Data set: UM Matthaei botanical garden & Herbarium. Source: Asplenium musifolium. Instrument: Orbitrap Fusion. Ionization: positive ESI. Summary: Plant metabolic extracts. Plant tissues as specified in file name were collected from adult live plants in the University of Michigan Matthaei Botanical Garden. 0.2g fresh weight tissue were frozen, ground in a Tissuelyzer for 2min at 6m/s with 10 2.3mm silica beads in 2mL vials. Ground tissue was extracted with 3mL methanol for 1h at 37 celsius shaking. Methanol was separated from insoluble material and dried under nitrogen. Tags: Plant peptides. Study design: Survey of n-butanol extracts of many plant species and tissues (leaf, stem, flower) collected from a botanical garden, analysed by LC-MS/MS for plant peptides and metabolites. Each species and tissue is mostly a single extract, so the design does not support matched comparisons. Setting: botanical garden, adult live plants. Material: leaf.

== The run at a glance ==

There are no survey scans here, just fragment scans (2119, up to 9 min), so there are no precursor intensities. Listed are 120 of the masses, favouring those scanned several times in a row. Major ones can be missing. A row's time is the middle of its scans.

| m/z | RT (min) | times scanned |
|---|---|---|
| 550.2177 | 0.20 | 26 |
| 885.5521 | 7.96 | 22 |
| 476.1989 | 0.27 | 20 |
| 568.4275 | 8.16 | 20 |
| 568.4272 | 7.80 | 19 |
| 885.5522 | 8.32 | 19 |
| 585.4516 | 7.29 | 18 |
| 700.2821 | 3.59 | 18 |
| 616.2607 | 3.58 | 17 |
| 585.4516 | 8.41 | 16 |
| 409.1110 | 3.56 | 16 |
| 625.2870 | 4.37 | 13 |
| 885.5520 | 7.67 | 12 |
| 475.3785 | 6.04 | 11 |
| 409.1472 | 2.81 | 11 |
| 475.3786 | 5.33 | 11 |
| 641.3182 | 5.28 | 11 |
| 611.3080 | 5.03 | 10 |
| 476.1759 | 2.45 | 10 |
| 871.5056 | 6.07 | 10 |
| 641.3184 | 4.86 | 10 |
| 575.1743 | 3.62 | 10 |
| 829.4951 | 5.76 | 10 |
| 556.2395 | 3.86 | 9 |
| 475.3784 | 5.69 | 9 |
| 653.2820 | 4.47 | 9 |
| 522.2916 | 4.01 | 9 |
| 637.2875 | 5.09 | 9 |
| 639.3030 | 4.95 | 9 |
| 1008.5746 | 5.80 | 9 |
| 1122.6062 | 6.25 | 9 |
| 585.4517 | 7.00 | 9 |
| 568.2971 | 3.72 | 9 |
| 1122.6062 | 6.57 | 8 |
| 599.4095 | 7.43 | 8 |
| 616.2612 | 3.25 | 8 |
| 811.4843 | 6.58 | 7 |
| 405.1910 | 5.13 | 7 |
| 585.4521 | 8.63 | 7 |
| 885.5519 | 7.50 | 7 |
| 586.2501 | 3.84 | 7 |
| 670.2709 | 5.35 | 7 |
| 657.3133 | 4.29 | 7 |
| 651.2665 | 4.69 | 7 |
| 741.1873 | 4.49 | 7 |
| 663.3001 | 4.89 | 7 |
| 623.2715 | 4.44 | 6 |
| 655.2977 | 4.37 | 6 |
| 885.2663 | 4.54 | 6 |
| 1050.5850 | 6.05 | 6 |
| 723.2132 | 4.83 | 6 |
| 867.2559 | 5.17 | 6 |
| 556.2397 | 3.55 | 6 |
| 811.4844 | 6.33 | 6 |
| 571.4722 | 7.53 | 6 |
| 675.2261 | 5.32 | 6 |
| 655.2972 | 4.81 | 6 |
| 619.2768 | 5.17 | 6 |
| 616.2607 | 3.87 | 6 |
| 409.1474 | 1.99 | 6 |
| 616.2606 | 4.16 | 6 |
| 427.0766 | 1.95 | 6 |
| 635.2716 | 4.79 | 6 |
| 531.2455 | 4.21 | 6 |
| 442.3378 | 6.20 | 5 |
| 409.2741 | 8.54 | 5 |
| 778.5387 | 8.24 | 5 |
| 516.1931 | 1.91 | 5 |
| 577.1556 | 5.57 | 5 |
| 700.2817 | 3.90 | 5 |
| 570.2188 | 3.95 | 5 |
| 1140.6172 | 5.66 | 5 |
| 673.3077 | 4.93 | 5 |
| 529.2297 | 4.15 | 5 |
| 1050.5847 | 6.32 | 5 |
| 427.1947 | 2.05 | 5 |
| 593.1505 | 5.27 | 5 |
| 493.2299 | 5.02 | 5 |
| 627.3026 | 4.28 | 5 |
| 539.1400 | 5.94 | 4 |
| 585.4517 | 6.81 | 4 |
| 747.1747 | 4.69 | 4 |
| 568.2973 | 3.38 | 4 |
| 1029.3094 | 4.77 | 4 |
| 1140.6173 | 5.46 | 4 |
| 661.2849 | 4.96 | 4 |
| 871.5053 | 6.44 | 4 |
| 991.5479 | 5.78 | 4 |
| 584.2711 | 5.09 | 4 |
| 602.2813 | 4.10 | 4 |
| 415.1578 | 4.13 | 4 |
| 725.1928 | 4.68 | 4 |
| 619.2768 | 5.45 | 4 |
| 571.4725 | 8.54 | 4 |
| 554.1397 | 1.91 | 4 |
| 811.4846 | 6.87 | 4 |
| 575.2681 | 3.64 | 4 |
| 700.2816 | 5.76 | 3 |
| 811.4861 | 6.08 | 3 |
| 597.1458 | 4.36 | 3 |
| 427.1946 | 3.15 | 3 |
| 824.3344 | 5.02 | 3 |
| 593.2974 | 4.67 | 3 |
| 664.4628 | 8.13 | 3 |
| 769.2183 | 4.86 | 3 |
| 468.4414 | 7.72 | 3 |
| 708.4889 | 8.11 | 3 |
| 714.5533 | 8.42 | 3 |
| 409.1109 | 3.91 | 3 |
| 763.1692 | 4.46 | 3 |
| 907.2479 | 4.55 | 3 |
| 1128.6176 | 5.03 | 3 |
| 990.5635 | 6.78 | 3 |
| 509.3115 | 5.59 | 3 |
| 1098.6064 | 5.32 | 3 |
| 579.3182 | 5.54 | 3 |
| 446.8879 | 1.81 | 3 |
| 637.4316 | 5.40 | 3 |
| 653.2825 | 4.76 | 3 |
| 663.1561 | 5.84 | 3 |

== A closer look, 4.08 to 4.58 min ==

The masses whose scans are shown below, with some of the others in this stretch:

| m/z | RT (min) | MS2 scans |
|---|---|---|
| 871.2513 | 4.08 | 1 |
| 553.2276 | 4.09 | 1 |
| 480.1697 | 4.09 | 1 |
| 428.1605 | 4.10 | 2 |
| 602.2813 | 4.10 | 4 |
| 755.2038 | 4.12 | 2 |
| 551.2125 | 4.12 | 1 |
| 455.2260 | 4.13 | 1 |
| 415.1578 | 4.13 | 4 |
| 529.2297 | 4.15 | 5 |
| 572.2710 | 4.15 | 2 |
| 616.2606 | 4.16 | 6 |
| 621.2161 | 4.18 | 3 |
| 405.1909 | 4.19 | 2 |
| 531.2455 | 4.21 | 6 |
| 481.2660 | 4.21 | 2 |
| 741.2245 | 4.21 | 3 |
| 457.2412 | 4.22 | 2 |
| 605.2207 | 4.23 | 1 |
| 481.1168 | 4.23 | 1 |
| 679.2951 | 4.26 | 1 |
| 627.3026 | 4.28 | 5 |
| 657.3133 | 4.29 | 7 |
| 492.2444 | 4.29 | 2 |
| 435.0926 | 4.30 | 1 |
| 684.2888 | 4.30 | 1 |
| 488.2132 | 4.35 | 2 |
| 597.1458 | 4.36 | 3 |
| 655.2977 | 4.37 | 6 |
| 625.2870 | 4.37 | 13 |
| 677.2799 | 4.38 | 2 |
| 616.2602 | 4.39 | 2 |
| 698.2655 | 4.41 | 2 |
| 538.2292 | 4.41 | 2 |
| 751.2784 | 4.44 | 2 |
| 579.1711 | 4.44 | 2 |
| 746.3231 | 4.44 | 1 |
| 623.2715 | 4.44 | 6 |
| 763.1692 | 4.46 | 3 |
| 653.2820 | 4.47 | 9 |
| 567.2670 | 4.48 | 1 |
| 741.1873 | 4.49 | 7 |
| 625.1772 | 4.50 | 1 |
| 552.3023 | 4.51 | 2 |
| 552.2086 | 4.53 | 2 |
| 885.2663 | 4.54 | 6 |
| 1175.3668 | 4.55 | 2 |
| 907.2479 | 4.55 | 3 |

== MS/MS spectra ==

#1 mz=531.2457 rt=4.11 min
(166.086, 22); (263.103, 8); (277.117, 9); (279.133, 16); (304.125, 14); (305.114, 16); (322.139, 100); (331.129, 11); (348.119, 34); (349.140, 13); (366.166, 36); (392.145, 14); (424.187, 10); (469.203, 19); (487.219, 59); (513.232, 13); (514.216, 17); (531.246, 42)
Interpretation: Likely formula C26H34N4O8 ([M+H]+, ion C26H35N4O8+).
Fragment ions:
  166.086 C9H12NO2+
  263.103 C13H15N2O4+
  279.133 C14H19N2O4+
  304.125 C24H16+•
  305.114 C15H17N2O5+
  322.139 C15H20N3O5+
  331.129 C17H19N2O5+
  348.119 C16H18N3O6+
  349.140 C17H21N2O6+
  366.166 C17H24N3O6+
  392.145 C18H22N3O7+
  424.187 C23H26N3O5+
  487.219 C24H31N4O7+ loss of C2H4O
  531.246 C26H35N4O8+ (precursor)

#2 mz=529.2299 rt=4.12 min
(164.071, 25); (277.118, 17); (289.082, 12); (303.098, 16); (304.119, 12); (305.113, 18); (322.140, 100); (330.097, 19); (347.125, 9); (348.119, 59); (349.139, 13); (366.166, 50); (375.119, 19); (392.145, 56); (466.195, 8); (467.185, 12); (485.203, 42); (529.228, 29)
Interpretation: Likely formula C26H32N4O8 ([M+H]+, ion C26H33N4O8+).
Fragment ions:
  164.071 C9H10NO2+
  277.118 C14H17N2O4+
  289.082 C14H13N2O5+
  303.098 C15H15N2O5+
  304.119 C16H18NO5+
  305.113 C15H17N2O5+
  322.140 C15H20N3O5+
  330.097 C17H16NO6+
  347.125 C17H19N2O6+
  348.119 C16H18N3O6+
  349.139 C17H21N2O6+
  366.166 C17H24N3O6+
  375.119 C18H19N2O7+
  392.145 C18H22N3O7+
  485.203 C24H29N4O7+ loss of C2H4O
  529.228 C26H33N4O8+ (precursor)

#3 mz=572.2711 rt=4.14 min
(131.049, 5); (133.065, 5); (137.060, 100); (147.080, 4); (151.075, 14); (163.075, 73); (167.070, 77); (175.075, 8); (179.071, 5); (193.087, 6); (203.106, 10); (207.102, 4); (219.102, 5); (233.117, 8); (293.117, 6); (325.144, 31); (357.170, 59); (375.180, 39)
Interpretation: Likely formula C27H38O12 ([M+NH4]+, ion C27H42NO12+). Likely class: Lignan glycosides.
Chance of each structure for C27H38O12 [M+NH4]+:
  11% COc1cc(CC(COC2OC(CO)C(O)C(O)C2O)C(CO)Cc2cc(OC)c(O)c(OC)c2)ccc1O (in silico)
  6% COc1cc(CC(CO)C(COC2OC(CO)C(O)C(O)C2O)Cc2cc(OC)c(O)c(OC)c2)ccc1O (in silico)
  83% not listed
Fragment ions:
  131.049 C9H7O+
  133.065 C9H9O+
  137.060 C8H9O2+
  151.075 C9H11O2+
  163.075 C10H11O2+
  167.070 C9H11O3+
  175.075 C11H11O2+
  179.071 C10H11O3+
  203.106 C13H15O2+
  207.102 C12H15O3+
  219.102 C13H15O3+
  233.117 C14H17O3+
  293.117 C19H17O3+
  375.180 C21H27O6+

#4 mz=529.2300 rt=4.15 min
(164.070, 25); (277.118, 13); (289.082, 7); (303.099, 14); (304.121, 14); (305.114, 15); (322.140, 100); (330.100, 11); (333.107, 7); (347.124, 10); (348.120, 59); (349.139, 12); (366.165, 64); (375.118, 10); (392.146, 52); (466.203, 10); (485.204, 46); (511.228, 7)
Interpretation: Likely formula C26H32N4O8 ([M+H]+, ion C26H33N4O8+).
Fragment ions:
  164.070 C9H10NO2+
  277.118 C14H17N2O4+
  289.082 C14H13N2O5+
  304.121 C19H16N2O2+•
  305.114 C15H17N2O5+
  322.140 C15H20N3O5+
  347.124 C17H19N2O6+
  348.120 C16H18N3O6+
  349.139 C17H21N2O6+
  366.165 C17H24N3O6+
  392.146 C18H22N3O7+
  485.204 C24H29N4O7+ loss of C2H4O

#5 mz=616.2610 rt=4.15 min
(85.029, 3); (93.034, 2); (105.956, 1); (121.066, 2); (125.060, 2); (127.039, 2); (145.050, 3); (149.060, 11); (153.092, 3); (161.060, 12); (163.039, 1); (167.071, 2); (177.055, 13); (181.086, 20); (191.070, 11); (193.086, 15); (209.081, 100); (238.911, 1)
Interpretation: [M+NH4]+ of C28H38O14; a weak lead is COc1cc(C=CCO)cc(OC)c1OC(CO)C(O)c1cc(OC)c(OC2OC(CO)C(O)C(O)C2O)c(OC)c1 or something close to it. Likely class: Lignan glycosides.
Chance of each structure for C28H38O14 [M+NH4]+:
  11% COc1cc(C=CCO)cc(OC)c1OC(CO)C(O)c1cc(OC)c(OC2OC(CO)C(O)C(O)C2O)c(OC)c1
  9% COc1cc(C(O)C(COC2OC(CO)C(O)C(O)C2O)Oc2c(OC)cc(C=CCO)cc2OC)cc(OC)c1O
  4% COc1cc(C(O)C(CO)Oc2c(OC)cc(C=CCOC3OC(CO)C(O)C(O)C3O)cc2OC)cc(OC)c1O
  3% COc1cc(C(O)C(COC2C(O)OC(CO)C(O)C2O)Oc2c(OC)cc(C=CCO)cc2OC)cc(OC)c1O
  73% not listed
Fragment ions:
  149.060 C9H9O2+
  161.060 C10H9O2+
  177.055 C10H9O3+
  181.086 C10H13O3+
  191.070 C11H11O3+
  193.086 C11H13O3+
  209.081 C11H13O4+

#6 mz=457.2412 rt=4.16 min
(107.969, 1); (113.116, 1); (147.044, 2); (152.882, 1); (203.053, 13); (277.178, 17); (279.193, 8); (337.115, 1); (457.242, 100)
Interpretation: Likely formula C21H38O9 ([M+Na]+, ion C21H38NaO9+).
Fragment ions:
  147.044 C9H7O2+
  203.053 C6H12NaO6+
  277.178 C15H26NaO3+
  279.193 C15H28NaO3+
  457.242 C21H38NaO9+ (precursor)

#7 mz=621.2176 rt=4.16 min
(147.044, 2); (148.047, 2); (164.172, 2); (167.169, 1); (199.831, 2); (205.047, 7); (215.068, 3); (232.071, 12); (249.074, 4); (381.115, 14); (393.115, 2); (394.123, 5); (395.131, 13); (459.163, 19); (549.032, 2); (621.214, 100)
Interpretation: Comes out with scan 5, and together they fit one molecule, C28H38O14, as [M+NH4]+ there and [M+Na]+ here. The ion is then C28H38NaO14+.
Chance of each structure for C28H38O14 [M+Na]+:
  44% COc1cc(C=CCO)cc(OC)c1OC(CO)C(O)c1cc(OC)c(OC2OC(CO)C(O)C(O)C2O)c(OC)c1
  4% COc1cc(C(O)C(COC2OC(CO)C(O)C(O)C2O)Oc2c(OC)cc(CC=CO)cc2OC)cc(OC)c1O
  4% COc1cc(OC(CO)C(O)c2cc(OC)c(OC3OC(CO)C(O)C(O)C3O)c(OC)c2)c(OC)cc1C=CCO
  48% not listed
Fragment ions:
  147.044 C9H7O2+
  205.047 C9H10NaO4+
  215.068 C11H12NaO3+
  232.071 C11H13NaO4+•
  249.074 C11H14NaO5+
  381.115 C16H22NaO9+
  394.123 C17H23NaO9+•
  395.131 C17H24NaO9+
  459.163 C22H28NaO9+
  621.214 C28H38NaO14+ (precursor)

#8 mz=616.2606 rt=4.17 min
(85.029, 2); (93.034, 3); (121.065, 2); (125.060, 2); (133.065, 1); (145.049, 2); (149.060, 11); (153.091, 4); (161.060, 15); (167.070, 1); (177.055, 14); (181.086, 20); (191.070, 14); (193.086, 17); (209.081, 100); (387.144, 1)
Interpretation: [M+NH4]+ of C28H38O14; a weak lead is COc1cc(C=CCO)cc(OC)c1OC(CO)C(O)c1cc(OC)c(OC2OC(CO)C(O)C(O)C2O)c(OC)c1 or something close to it. Likely class: Lignan glycosides.
Chance of each structure for C28H38O14 [M+NH4]+:
  11% COc1cc(C=CCO)cc(OC)c1OC(CO)C(O)c1cc(OC)c(OC2OC(CO)C(O)C(O)C2O)c(OC)c1
  9% COc1cc(C(O)C(COC2OC(CO)C(O)C(O)C2O)Oc2c(OC)cc(C=CCO)cc2OC)cc(OC)c1O
  4% COc1cc(C(O)C(CO)Oc2c(OC)cc(C=CCOC3OC(CO)C(O)C(O)C3O)cc2OC)cc(OC)c1O
  3% COc1cc(C(O)C(COC2C(O)OC(CO)C(O)C2O)Oc2c(OC)cc(C=CCO)cc2OC)cc(OC)c1O
  73% not listed
Fragment ions:
  149.060 C9H9O2+
  161.060 C10H9O2+
  177.055 C10H9O3+
  181.086 C10H13O3+
  191.070 C11H11O3+
  193.086 C11H13O3+
  209.081 C11H13O4+

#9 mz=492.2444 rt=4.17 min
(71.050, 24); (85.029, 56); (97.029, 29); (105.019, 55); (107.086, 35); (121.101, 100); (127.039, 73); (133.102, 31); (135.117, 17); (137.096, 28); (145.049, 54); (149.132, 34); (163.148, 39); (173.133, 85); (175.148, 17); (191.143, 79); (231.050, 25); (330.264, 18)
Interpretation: Likely formula C22H34O11 ([M+NH4]+, ion C22H38NO11+).
Fragment ions:
  71.050 C4H7O+
  85.029 C4H5O2+
  97.029 C5H5O2+
  105.019 C3H5O4+
  107.086 C8H11+
  121.101 C9H13+
  127.039 C6H7O3+
  133.102 C10H13+
  135.117 C10H15+
  137.096 C9H13O+
  145.049 C6H9O4+
  149.132 C11H17+
  163.148 C12H19+
  173.133 C13H17+
  175.148 C13H19+
  191.143 C13H19O+
  231.050 C9H11O7+
  330.264 C18H36NO4+

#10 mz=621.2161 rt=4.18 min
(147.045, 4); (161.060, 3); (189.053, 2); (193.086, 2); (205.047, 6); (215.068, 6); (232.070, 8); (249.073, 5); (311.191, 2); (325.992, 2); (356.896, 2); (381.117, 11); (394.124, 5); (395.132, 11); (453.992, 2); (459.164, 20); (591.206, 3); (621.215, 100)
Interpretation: Appears at about the same time as scan 5, and the two masses fit one molecule, C28H38O14, as [M+NH4]+ there and [M+Na]+ here. So this ion is probably C28H38NaO14+.
Chance of each structure for C28H38O14 [M+Na]+:
  44% COc1cc(C=CCO)cc(OC)c1OC(CO)C(O)c1cc(OC)c(OC2OC(CO)C(O)C(O)C2O)c(OC)c1
  4% COc1cc(C(O)C(COC2OC(CO)C(O)C(O)C2O)Oc2c(OC)cc(CC=CO)cc2OC)cc(OC)c1O
  4% COc1cc(OC(CO)C(O)c2cc(OC)c(OC3OC(CO)C(O)C(O)C3O)c(OC)c2)c(OC)cc1C=CCO
  48% not listed
Fragment ions:
  147.045 C9H7O2+
  161.060 C10H9O2+
  189.053 C9H10NaO3+
  193.086 C11H13O3+
  205.047 C9H10NaO4+
  215.068 C11H12NaO3+
  232.070 C11H13NaO4+•
  249.073 C11H14NaO5+
  381.117 C18H21O9+
  394.124 C17H23NaO9+•
  395.132 C17H24NaO9+
  459.164 C22H28NaO9+
  591.206 C27H36NaO13+ loss of CH2O
  621.215 C28H38NaO14+ (precursor)

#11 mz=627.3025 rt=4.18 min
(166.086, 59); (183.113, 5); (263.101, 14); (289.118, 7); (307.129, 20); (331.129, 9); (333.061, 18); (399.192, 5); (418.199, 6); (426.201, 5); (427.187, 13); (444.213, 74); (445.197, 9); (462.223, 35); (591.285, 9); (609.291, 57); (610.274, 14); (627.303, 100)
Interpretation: Tentative composition C32H43N4O9+.
Fragment ions:
  166.086 C9H12NO2+
  183.113 C9H15N2O2+
  289.118 C15H17N2O4+
  307.129 C15H19N2O5+
  331.129 C17H19N2O5+
  399.192 C22H27N2O5+
  427.187 C23H27N2O6+
  444.213 C23H30N3O6+
  445.197 C23H29N2O7+
  462.223 C23H32N3O7+
  609.291 C32H41N4O8+ loss of H2O
  627.303 C32H43N4O9+ (precursor)

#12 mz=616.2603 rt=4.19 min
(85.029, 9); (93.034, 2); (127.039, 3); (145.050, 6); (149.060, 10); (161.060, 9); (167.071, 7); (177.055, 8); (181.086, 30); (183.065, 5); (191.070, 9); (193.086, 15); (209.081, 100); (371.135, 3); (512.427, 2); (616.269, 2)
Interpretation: [M+NH4]+ of C28H38O14; a weak lead is COc1cc(C=CCO)cc(OC)c1OC(CO)C(O)c1cc(OC)c(OC2OC(CO)C(O)C(O)C2O)c(OC)c1 or something close to it. Likely class: Lignan glycosides.
Chance of each structure for C28H38O14 [M+NH4]+:
  11% COc1cc(C=CCO)cc(OC)c1OC(CO)C(O)c1cc(OC)c(OC2OC(CO)C(O)C(O)C2O)c(OC)c1
  9% COc1cc(C(O)C(COC2OC(CO)C(O)C(O)C2O)Oc2c(OC)cc(C=CCO)cc2OC)cc(OC)c1O
  4% COc1cc(C(O)C(CO)Oc2c(OC)cc(C=CCOC3OC(CO)C(O)C(O)C3O)cc2OC)cc(OC)c1O
  3% COc1cc(C(O)C(COC2C(O)OC(CO)C(O)C2O)Oc2c(OC)cc(C=CCO)cc2OC)cc(OC)c1O
  73% not listed
Fragment ions:
  85.029 C4H5O2+
  145.050 C6H9O4+
  149.060 C9H9O2+
  161.060 C10H9O2+
  167.071 C9H11O3+
  177.055 C10H9O3+
  181.086 C10H13O3+
  183.065 C9H11O4+
  191.070 C11H11O3+
  193.086 C11H13O3+
  209.081 C11H13O4+

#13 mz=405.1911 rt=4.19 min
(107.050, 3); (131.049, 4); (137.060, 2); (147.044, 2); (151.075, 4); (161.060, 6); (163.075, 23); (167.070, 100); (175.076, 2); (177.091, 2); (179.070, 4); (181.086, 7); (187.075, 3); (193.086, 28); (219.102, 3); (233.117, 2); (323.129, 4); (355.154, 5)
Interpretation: Ion formula C22H29O7+; adduct and structure open.
Fragment ions:
  131.049 C9H7O+
  161.060 C10H9O2+
  163.075 C10H11O2+
  167.070 C9H11O3+
  181.086 C10H13O3+
  193.086 C11H13O3+
  355.154 C21H23O5+

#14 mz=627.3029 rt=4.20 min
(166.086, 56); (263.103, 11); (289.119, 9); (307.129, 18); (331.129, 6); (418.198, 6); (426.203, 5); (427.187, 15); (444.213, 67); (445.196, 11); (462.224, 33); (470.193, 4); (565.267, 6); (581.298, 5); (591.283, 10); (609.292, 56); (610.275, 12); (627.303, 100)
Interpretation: Tentative composition C32H43N4O9+.
Fragment ions:
  166.086 C9H12NO2+
  263.103 C13H15N2O4+
  289.119 C15H17N2O4+
  307.129 C15H19N2O5+
  331.129 C17H19N2O5+
  418.198 C21H28N3O6+
  426.203 C23H28N3O5+
  427.187 C23H27N2O6+
  444.213 C23H30N3O6+
  462.224 C23H32N3O7+
  470.193 C24H28N3O7+
  565.267 C30H37N4O7+ loss of C2H6O2
  581.298 C31H41N4O7+ loss of CH2O2
  591.283 C32H39N4O7+ loss of 2 H2O
  609.292 C32H41N4O8+ loss of H2O
  610.275 C32H40N3O9+ loss of NH3
  627.303 C32H43N4O9+ (precursor)

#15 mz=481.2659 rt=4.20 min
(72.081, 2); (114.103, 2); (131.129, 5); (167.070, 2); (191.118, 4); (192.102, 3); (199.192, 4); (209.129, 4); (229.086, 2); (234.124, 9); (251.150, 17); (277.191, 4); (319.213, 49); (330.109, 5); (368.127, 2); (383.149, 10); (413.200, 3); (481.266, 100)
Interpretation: Likely formula C23H36N4O7 ([M+H]+, ion C23H37N4O7+).
Fragment ions:
  114.103 C5H12N3+
  131.129 C5H15N4+
  191.118 C11H15N2O+
  192.102 C11H14NO2+
  199.192 C10H23N4+
  209.129 C11H17N2O2+
  234.124 C12H16N3O2+
  277.191 C16H25N2O2+
  319.213 C17H27N4O2+
  481.266 C23H37N4O7+ (precursor)

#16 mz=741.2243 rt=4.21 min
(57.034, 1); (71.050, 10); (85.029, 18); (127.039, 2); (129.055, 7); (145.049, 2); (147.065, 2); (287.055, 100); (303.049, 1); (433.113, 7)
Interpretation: Likely formula C33H40O19 ([M+H]+, ion C33H41O19+). Likely class: Flavonoids.
Chance of each structure for C33H40O19 [M+H]+:
  16% Kaempferol-3-Glucoside-2''-Rhamnoside-7-Rhamnoside, CC1OC(Oc2cc(O)c3c(=O)c(OC4OC(CO)C(O)C(O)C4OC4OC(C)C(O)C(O)C4O)c(-c4ccc(O)cc4)oc3c2)C(O)C(O)C1O
  10% CC1OC(Oc2cc(O)c3c(=O)c(OC4OC(C)C(O)C(O)C4OC4OC(CO)C(O)C(O)C4O)c(-c4ccc(O)cc4)oc3c2)C(O)C(O)C1O
  9% CC1OC(Oc2c(-c3ccc(O)cc3)oc3cc(OC4OC(CO)C(O)C(O)C4OC4OC(C)C(O)C(O)C4O)cc(O)c3c2=O)C(O)C(O)C1O
  8% CC1OC(Oc2cc(O)c3c(=O)c(OC4OC(C)C(OC5OC(CO)C(O)C(O)C5O)C(O)C4O)c(-c4ccc(O)cc4)oc3c2)C(O)C(O)C1O
  57% not listed
Fragment ions:
  71.050 C4H7O+
  85.029 C4H5O2+
  129.055 C6H9O3+
  287.055 C15H11O6+
  433.113 C21H21O10+

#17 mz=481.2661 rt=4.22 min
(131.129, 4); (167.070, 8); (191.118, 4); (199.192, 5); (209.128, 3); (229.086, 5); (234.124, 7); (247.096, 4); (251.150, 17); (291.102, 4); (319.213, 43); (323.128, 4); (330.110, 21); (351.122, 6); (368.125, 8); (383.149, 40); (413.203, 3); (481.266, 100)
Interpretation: Likely formula C23H36N4O7 ([M+H]+, ion C23H37N4O7+).
Fragment ions:
  131.129 C5H15N4+
  167.070 C9H11O3+
  191.118 C11H15N2O+
  199.192 C10H23N4+
  209.128 C11H17N2O2+
  229.086 C14H13O3+
  234.124 C12H16N3O2+
  247.096 C14H15O4+
  251.150 C12H19N4O2+
  319.213 C17H27N4O2+
  323.128 C20H19O4+
  413.203 C18H29N4O7+ loss of C5H8
  481.266 C23H37N4O7+ (precursor)

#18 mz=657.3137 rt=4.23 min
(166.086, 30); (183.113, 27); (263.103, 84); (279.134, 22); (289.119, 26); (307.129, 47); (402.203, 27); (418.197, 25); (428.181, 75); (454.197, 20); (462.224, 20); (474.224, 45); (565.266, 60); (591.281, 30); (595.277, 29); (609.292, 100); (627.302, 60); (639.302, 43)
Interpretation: Likely formula C33H44N4O10 ([M+H]+, ion C33H45N4O10+).
Fragment ions:
  166.086 C9H12NO2+
  183.113 C9H15N2O2+
  263.103 C13H15N2O4+
  279.134 C14H19N2O4+
  289.119 C15H17N2O4+
  307.129 C15H19N2O5+
  402.203 C21H28N3O5+
  418.197 C21H28N3O6+
  428.181 C22H26N3O6+
  454.197 C24H28N3O6+
  462.224 C23H32N3O7+
  474.224 C24H32N3O7+
  565.266 C30H37N4O7+ loss of C3H8O3
  591.281 C32H39N4O7+
  595.277 C31H39N4O8+ loss of C2H6O2
  609.292 C32H41N4O8+ loss of CH4O2
  627.302 C32H43N4O9+ loss of CH2O
  639.302 C33H43N4O9+ loss of H2O

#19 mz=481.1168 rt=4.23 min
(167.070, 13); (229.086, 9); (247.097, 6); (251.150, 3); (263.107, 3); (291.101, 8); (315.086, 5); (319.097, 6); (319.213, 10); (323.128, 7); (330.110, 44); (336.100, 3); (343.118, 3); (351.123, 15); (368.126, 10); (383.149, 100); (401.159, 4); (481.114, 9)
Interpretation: Ion formula C22H25O10S+; adduct and structure open.
Fragment ions:
  167.070 C9H11O3+
  229.086 C14H13O3+
  247.097 C14H15O4+
  291.101 C19H15O3+
  315.086 C17H15O6+
  319.097 C20H15O4+
  323.128 C20H19O4+
  330.110 C18H18O6+•
  351.123 C21H19O5+
  368.126 C21H20O6+•
  383.149 C22H23O6+ loss of H2O4S
  401.159 C22H25O7+ loss of SO3
  481.114 C22H25O10S+ (precursor)

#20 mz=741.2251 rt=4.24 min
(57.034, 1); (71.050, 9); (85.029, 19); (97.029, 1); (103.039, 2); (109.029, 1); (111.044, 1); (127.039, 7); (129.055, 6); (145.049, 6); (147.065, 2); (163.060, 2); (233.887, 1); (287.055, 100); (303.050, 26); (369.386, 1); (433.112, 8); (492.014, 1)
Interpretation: Likely formula C33H40O19 ([M+H]+, ion C33H41O19+). Likely class: Flavonoids.
Chance of each structure for C33H40O19 [M+H]+:
  16% Kaempferol-3-Glucoside-2''-Rhamnoside-7-Rhamnoside, CC1OC(Oc2cc(O)c3c(=O)c(OC4OC(CO)C(O)C(O)C4OC4OC(C)C(O)C(O)C4O)c(-c4ccc(O)cc4)oc3c2)C(O)C(O)C1O
  10% CC1OC(Oc2cc(O)c3c(=O)c(OC4OC(C)C(O)C(O)C4OC4OC(CO)C(O)C(O)C4O)c(-c4ccc(O)cc4)oc3c2)C(O)C(O)C1O
  9% CC1OC(Oc2c(-c3ccc(O)cc3)oc3cc(OC4OC(CO)C(O)C(O)C4OC4OC(C)C(O)C(O)C4O)cc(O)c3c2=O)C(O)C(O)C1O
  8% CC1OC(Oc2cc(O)c3c(=O)c(OC4OC(C)C(OC5OC(CO)C(O)C(O)C5O)C(O)C4O)c(-c4ccc(O)cc4)oc3c2)C(O)C(O)C1O
  57% not listed
Fragment ions:
  71.050 C4H7O+
  85.029 C4H5O2+
  127.039 C6H7O3+
  129.055 C6H9O3+
  145.049 C6H9O4+
  287.055 C15H11O6+
  303.050 C15H11O7+

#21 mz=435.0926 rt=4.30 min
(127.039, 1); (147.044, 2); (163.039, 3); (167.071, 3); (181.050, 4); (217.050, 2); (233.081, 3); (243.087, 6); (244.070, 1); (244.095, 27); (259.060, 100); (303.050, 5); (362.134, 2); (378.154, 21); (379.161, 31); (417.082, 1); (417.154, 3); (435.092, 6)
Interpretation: Ion formula C20H19O11+; adduct and structure open.
Fragment ions:
  259.060 C14H11O5+
  303.050 C15H11O7+
  435.092 C20H19O11+ (precursor)

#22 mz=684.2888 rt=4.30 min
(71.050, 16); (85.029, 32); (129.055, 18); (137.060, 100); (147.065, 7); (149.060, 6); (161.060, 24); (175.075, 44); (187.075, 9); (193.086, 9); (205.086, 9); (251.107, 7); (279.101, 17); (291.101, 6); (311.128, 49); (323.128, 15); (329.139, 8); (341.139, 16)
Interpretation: Likely formula C32H42O15 ([M+NH4]+, ion C32H46NO15+). Likely class: 2-arylbenzofuran flavonoids.
Chance of each structure for C32H42O15 [M+NH4]+:
  6% COc1cc(C2Oc3c(OC)cc(C=CCOC4OC(COC5OC(C)C(O)C(O)C5O)C(O)C(O)C4O)cc3C2CO)ccc1O (in silico)
  4% COc1cc(C2Oc3c(OC)cc(C=CCOC4OC(CO)C(O)C(O)C4O)cc3C2COC2OC(C)C(O)C(O)C2O)ccc1O (in silico)
  90% not listed
Fragment ions:
  71.050 C4H7O+
  85.029 C4H5O2+
  129.055 C6H9O3+
  137.060 C8H9O2+
  147.065 C6H11O4+
  149.060 C9H9O2+
  161.060 C10H9O2+
  175.075 C11H11O2+
  187.075 C12H11O2+
  193.086 C11H13O3+
  205.086 C12H13O3+
  251.107 C17H15O2+
  279.101 C18H15O3+
  291.101 C19H15O3+
  311.128 C19H19O4+
  323.128 C20H19O4+
  329.139 C19H21O5+
  341.139 C20H21O5+

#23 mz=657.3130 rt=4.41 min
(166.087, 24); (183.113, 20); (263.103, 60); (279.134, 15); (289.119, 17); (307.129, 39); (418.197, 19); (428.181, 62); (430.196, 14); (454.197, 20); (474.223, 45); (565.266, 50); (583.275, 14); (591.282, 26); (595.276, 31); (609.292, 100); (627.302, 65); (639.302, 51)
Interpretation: Likely formula C33H44N4O10 ([M+H]+, ion C33H45N4O10+).
Fragment ions:
  166.087 C9H12NO2+
  183.113 C9H15N2O2+
  263.103 C13H15N2O4+
  279.134 C14H19N2O4+
  289.119 C15H17N2O4+
  307.129 C15H19N2O5+
  418.197 C21H28N3O6+
  428.181 C22H26N3O6+
  430.196 C22H28N3O6+
  454.197 C24H28N3O6+
  474.223 C24H32N3O7+
  565.266 C30H37N4O7+ loss of C3H8O3
  583.275 C30H39N4O8+ loss of C3H6O2
  591.282 C32H39N4O7+
  595.276 C31H39N4O8+ loss of C2H6O2
  609.292 C32H41N4O8+ loss of CH4O2
  627.302 C32H43N4O9+ loss of CH2O
  639.302 C33H43N4O9+ loss of H2O

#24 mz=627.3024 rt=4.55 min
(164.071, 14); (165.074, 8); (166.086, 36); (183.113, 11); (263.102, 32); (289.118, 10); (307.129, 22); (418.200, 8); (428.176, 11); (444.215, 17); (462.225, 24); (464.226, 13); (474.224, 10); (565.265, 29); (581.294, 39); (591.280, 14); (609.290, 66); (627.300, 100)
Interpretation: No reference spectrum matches. No formula scored well. Precursor loses 2 H2O to 591.280. Fragments with one fitting formula: 166.086 C9H12NO2+.

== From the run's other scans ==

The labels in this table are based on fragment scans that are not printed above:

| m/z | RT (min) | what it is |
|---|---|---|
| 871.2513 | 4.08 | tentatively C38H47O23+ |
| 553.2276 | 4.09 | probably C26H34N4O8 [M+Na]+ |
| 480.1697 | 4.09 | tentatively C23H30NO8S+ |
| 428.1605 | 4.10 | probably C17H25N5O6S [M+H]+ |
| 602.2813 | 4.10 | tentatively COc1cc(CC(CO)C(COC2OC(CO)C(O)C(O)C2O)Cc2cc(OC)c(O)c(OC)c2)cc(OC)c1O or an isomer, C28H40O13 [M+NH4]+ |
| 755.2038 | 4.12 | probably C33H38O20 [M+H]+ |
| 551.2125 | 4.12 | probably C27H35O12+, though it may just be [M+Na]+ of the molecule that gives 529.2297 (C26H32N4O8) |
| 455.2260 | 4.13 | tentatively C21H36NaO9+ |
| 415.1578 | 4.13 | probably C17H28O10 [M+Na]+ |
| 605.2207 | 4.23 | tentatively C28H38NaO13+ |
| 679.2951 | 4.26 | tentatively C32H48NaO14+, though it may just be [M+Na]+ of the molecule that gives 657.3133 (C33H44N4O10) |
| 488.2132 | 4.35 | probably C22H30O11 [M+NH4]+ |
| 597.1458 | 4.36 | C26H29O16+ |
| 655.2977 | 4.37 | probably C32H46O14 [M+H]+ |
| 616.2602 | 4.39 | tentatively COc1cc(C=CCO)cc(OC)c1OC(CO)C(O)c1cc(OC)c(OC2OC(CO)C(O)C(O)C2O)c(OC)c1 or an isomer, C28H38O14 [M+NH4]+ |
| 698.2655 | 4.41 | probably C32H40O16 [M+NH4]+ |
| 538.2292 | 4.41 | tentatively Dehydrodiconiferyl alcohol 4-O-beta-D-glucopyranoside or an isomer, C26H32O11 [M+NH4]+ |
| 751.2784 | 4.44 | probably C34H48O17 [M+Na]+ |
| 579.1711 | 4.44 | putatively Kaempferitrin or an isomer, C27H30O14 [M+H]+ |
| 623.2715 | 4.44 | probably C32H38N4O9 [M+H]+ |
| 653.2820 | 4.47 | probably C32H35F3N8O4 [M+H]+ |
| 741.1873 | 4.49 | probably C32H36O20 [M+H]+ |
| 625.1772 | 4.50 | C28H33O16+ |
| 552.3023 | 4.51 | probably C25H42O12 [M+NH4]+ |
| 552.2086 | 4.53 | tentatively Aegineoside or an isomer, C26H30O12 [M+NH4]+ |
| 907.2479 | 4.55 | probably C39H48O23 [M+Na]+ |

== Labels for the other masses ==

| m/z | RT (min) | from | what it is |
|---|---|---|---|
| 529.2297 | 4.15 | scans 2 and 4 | probably C26H32N4O8 [M+H]+ |
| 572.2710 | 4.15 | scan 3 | probably C27H38O12 [M+NH4]+ |
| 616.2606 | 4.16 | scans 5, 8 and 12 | tentatively COc1cc(C=CCO)cc(OC)c1OC(CO)C(O)c1cc(OC)c(OC2OC(CO)C(O)C(O)C2O)c(OC)c1 or an isomer, C28H38O14 [M+NH4]+ |
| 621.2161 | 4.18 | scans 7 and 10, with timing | probably [M+Na]+ of the molecule that gives 616.2606 (C28H38O14) |
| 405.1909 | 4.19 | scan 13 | C22H29O7+ |
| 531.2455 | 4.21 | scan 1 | probably C26H34N4O8 [M+H]+ |
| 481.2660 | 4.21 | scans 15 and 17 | probably C23H36N4O7 [M+H]+ |
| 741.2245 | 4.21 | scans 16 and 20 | probably C33H40O19 [M+H]+ |
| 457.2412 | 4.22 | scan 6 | probably C21H38O9 [M+Na]+ |
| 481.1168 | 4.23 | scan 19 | C22H25O10S+ |
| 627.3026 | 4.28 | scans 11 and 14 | tentatively C32H43N4O9+ |
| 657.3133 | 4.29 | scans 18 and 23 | probably C33H44N4O10 [M+H]+ |
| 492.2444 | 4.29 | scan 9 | probably C22H34O11 [M+NH4]+ |
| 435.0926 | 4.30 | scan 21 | C20H19O11+ |
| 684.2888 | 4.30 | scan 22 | probably C32H42O15 [M+NH4]+ |
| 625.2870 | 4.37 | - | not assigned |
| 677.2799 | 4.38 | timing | probably [M+Na]+ of the molecule that gives 655.2977 (C32H46O14) |
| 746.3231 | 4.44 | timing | probably [M+NH4]+ of the molecule that gives 751.2784 (C34H48O17) |
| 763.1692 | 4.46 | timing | probably [M+Na]+ of the molecule that gives 741.1873 (C32H36O20) |
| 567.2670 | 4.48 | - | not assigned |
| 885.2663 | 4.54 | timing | probably [M+H]+ of the molecule that gives 907.2479 (C39H48O23) |
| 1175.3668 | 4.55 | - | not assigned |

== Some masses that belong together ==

- At 4.16 min, 2 masses probably come from one molecule, tentatively COc1cc(C=CCO)cc(OC)c1OC(CO)C(O)c1cc(OC)c(OC2OC(CO)C(O)C(O)C2O)c(OC)c1 or an isomer (C28H38O14): 616.2606 [M+NH4]+ and 621.2161 [M+Na]+.
- At 4.37 min, 2 masses probably come from one molecule, C32H46O14: 655.2977 [M+H]+ and 677.2799 [M+Na]+.
- At 4.44 min, 2 masses probably come from one molecule, C34H48O17: 751.2784 [M+Na]+ and 746.3231 [M+NH4]+.
- At 4.49 min, 2 masses probably come from one molecule, C32H36O20: 741.1873 [M+H]+ and 763.1692 [M+Na]+.
- At 4.55 min, 2 masses probably come from one molecule, C39H48O23: 907.2479 [M+Na]+ and 885.2663 [M+H]+.